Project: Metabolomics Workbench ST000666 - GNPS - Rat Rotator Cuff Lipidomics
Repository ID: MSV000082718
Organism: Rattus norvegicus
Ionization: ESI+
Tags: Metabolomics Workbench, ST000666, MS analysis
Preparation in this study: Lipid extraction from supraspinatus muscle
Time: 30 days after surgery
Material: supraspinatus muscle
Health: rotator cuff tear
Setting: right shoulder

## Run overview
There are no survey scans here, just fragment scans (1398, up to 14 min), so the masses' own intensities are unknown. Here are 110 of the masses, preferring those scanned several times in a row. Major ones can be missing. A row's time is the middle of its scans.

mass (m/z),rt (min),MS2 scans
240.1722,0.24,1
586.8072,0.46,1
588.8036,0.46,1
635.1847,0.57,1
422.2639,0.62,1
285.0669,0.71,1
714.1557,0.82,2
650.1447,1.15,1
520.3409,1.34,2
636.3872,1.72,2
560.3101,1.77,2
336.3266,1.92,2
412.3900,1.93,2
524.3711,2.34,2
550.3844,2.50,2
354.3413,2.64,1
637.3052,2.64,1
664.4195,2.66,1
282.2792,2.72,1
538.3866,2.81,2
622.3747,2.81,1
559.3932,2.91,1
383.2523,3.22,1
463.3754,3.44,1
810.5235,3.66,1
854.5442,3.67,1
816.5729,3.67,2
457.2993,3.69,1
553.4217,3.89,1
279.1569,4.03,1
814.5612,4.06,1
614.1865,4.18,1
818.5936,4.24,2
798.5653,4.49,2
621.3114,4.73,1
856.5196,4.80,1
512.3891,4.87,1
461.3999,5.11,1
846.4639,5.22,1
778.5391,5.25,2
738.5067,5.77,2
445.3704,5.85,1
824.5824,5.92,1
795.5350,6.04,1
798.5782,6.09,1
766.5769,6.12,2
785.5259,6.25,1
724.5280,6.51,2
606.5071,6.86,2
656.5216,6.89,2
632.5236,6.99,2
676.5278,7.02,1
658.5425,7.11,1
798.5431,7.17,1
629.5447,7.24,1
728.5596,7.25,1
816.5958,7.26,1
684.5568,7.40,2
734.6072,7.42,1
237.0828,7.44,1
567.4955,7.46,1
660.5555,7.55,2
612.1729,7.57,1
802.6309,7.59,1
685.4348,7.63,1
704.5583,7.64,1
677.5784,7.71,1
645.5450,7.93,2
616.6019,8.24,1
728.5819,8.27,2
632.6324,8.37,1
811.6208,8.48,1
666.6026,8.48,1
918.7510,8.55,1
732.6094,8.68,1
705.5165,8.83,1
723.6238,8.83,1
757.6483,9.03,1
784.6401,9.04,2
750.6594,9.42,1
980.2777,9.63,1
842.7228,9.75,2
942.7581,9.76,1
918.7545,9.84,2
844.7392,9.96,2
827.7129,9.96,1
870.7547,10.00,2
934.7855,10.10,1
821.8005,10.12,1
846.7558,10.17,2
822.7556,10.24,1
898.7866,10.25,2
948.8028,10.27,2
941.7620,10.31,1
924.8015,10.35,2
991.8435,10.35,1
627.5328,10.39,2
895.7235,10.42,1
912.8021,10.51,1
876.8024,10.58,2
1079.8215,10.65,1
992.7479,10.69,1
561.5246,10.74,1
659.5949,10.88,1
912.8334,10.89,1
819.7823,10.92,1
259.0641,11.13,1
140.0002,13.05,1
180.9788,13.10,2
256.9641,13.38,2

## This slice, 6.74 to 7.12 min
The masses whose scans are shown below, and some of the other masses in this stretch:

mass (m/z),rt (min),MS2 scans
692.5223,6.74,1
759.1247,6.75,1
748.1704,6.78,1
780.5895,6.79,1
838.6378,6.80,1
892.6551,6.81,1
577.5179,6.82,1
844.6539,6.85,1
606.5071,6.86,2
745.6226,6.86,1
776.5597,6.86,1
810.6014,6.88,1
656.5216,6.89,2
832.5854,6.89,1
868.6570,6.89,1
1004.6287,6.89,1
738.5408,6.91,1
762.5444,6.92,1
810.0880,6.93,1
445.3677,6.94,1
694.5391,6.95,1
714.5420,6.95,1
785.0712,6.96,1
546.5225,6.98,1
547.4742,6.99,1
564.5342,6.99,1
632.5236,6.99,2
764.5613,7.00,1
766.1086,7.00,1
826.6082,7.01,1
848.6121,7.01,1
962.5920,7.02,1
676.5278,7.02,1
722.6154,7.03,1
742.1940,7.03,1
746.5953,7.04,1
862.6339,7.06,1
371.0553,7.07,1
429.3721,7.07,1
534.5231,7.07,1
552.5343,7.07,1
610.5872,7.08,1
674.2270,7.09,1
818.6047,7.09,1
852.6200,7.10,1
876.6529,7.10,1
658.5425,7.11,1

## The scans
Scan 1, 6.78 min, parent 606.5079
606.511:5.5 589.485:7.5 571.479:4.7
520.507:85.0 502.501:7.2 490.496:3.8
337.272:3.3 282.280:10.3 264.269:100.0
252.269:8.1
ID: Ion formula C35H69NNaO5+; adduct and structure open. This ion alone may not settle the call.

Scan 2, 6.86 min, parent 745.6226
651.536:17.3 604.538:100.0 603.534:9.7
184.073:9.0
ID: Ion formula C42H86N2O6P+; adduct and structure open.

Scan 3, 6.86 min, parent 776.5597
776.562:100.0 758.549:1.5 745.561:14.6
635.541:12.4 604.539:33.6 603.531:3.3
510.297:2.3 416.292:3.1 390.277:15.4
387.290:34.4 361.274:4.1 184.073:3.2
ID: Ion formula C45H79NO7P+; adduct and structure open. Likely class: Glycerophospholipids.

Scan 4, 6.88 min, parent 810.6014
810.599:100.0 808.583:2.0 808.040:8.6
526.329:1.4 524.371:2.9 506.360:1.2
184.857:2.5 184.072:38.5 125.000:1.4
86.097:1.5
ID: [M+H]+ of PC 38:4, C46H84NO8P (rule-based lipid annotation).

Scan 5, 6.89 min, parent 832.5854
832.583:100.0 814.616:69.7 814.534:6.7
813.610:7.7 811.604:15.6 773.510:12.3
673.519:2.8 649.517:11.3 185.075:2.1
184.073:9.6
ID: Elutes with scan 4, and together they fit one molecule, C46H84NO8P, as [M+H]+ there and [M+Na]+ here. The ion is then C46H84NNaO8P+.

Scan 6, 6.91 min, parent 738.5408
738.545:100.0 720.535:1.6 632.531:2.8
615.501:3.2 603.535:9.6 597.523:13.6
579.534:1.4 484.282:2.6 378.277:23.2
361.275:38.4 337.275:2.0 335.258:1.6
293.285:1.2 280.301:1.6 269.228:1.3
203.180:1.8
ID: Ion C42H77NO7P+, likely [M+H]+ of C42H76NO7P; structure open. Likely class: Glycerophospholipids.

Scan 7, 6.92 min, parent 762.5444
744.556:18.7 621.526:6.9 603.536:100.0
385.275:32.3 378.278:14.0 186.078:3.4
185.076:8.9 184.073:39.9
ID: Ion formula C44H77NO7P+; adduct and structure open. Likely class: Glycerophospholipids.

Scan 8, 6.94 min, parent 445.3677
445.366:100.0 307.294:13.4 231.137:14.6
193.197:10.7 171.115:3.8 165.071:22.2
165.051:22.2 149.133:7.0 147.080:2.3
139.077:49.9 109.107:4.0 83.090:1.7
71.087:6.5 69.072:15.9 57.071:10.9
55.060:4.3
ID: Ion formula C29H49O3+; adduct and structure open. This scan alone may not settle the call.

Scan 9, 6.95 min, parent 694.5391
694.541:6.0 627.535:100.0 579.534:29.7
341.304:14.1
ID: Tentative composition C37H77NO8P+.

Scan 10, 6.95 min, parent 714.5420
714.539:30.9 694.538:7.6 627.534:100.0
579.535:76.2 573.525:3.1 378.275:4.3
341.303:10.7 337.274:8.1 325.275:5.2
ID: Ion C40H77NO7P+, likely [M+H]+ of C40H76NO7P; structure open. This scan alone may not settle the call.

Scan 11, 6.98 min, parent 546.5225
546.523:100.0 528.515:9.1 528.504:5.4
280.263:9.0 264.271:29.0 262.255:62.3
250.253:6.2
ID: A weak lead: Cer 36:2;O2, C36H69NO3, [M+H-H2O]+.

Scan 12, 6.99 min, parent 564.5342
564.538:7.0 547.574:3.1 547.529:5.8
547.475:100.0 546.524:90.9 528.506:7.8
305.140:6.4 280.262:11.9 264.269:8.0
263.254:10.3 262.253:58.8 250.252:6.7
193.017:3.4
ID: Elutes with scan 11, and together they fit one molecule, C36H69NO3, as [M+H-H2O]+ there and [M+H]+ here. So this ion is probably C36H70NO3+.

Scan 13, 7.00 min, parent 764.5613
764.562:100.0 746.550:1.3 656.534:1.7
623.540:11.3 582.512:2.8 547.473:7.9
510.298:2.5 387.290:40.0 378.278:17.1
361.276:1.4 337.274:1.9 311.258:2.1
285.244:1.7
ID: Ion formula C44H79NO7P+; adduct and structure open. Likely class: Glycerophospholipids.

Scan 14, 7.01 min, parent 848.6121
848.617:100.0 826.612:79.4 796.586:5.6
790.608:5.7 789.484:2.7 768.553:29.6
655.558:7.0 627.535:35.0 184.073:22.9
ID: Tentative composition C49H87NO8P+. Likely class: Glycerophospholipids. This scan alone may not settle the call.

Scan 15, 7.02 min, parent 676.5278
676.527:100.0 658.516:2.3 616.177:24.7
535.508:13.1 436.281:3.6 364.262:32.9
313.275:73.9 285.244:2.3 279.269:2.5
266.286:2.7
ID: Precursor loses C2H8NO4P to 535.508. A weak lead: PE O-32:1, C37H74NO7P, [M+H]+.

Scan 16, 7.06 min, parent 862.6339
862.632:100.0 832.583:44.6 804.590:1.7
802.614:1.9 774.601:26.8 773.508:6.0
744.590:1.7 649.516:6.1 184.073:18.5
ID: Likely the lipid PC 42:6 (C50H88NO8P, [M+H]+).

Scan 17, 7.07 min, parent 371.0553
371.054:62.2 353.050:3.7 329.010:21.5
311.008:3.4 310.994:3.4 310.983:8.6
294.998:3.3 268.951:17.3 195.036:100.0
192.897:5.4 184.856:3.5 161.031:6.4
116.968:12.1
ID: Reads as metal adduct ion.

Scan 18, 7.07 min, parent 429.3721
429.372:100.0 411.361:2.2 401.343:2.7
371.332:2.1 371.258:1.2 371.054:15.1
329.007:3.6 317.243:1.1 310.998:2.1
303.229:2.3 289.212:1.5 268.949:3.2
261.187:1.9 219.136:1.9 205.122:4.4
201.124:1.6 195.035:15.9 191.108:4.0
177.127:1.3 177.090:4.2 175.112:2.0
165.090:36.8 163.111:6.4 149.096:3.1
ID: Ion C29H49O2+, likely [M+H]+ of C29H48O2; structure open. Likely class: Prenol lipids.
Possible structures for C29H48O2 [M+H]+ (probability):
- Cc1c(C)c2c(c(C)c1O)CCC(C)(C=CCC(C)CCCC(C)CCCC(C)C)O2 (0.25)
- C=C(C)C(CCC(C)CCCC(C)C)CCC1(C)CCc2c(C)c(O)c(C)c(C)c2O1 (0.03)
- not listed (0.72)

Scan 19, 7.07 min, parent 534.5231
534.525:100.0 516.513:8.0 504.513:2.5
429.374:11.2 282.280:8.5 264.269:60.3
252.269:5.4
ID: Ion formula C35H68NO2+; adduct and structure open. Likely class: Sphingolipids.

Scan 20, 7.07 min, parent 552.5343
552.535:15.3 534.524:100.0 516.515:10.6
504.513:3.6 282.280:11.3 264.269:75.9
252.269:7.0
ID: Fragments are those of a ceramide. Mass fits Cer 18:1;O2/17:0, C35H69NO3, as [M+H]+.

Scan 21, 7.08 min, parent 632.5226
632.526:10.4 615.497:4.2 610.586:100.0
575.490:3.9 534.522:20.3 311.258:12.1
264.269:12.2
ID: Tentative composition C39H70NO5+. This scan alone may not settle the call. Much of the strong signal is not assigned to this ion.

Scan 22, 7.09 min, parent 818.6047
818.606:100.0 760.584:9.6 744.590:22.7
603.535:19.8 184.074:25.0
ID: Tentative composition C48H85NO7P+.

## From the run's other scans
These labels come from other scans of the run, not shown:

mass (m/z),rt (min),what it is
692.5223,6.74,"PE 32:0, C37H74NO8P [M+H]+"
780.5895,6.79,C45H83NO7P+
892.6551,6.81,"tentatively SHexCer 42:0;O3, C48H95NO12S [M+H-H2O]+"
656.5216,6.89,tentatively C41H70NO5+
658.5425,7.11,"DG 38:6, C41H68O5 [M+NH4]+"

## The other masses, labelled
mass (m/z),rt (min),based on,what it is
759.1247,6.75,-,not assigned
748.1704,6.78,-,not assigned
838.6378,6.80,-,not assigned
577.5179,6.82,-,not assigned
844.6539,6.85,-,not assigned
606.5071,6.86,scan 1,probably C35H69NNaO5+
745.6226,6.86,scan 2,probably C42H86N2O6P+
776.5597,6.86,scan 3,C45H79NO7P+
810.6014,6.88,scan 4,"PC 38:4, C46H84NO8P [M+H]+"
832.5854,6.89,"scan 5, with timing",probably [M+Na]+ of the molecule that gives 810.6014 (PC 38:4)
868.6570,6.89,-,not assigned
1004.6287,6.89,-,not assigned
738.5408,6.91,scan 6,probably C42H76NO7P [M+H]+
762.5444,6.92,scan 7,C44H77NO7P+
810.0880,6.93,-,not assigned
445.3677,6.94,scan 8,probably C29H49O3+
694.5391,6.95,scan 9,tentatively C37H77NO8P+
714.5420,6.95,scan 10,probably C40H76NO7P [M+H]+
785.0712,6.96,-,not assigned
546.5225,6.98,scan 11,"tentatively Cer 36:2;O2, C36H69NO3 [M+H-H2O]+"
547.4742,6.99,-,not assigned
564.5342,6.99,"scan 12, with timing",probably [M+H]+ of the molecule that gives 546.5225 (tentatively Cer 36:2;O2)
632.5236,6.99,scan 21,tentatively C39H70NO5+ (the spectrum may be mixed)
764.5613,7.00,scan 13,C44H79NO7P+
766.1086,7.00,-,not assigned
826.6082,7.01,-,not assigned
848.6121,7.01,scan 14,tentatively C49H87NO8P+
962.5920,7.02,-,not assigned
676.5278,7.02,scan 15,"tentatively PE O-32:1, C37H74NO7P [M+H]+"
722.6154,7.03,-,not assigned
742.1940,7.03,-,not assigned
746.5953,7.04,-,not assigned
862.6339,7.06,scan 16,"likely PC 42:6, C50H88NO8P [M+H]+"
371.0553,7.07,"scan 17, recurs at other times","probably a metal adduct ion (perhaps background, or a peak's tail)"
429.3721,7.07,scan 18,probably C29H48O2 [M+H]+
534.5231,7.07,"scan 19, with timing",probably [M+H-H2O]+ of the molecule that gives 552.5343 (Cer 18:1;O2/17:0)
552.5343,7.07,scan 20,"Cer 18:1;O2/17:0, C35H69NO3 [M+H]+"
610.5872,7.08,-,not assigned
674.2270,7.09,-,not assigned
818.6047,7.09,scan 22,tentatively C48H85NO7P+
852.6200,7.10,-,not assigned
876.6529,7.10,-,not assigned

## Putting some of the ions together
- At 6.88 min, 2 masses probably come from one molecule, PC 38:4 (C46H84NO8P): 810.6014 [M+H]+ and 832.5854 [M+Na]+.
- At 6.98 min, 2 masses probably come from one molecule, tentatively Cer 36:2;O2 (C36H69NO3): 546.5225 [M+H-H2O]+ and 564.5342 [M+H]+.
- At 7.07 min, 2 masses probably come from one molecule, Cer 18:1;O2/17:0 (C35H69NO3): 552.5343 [M+H]+ and 534.5231 [M+H-H2O]+.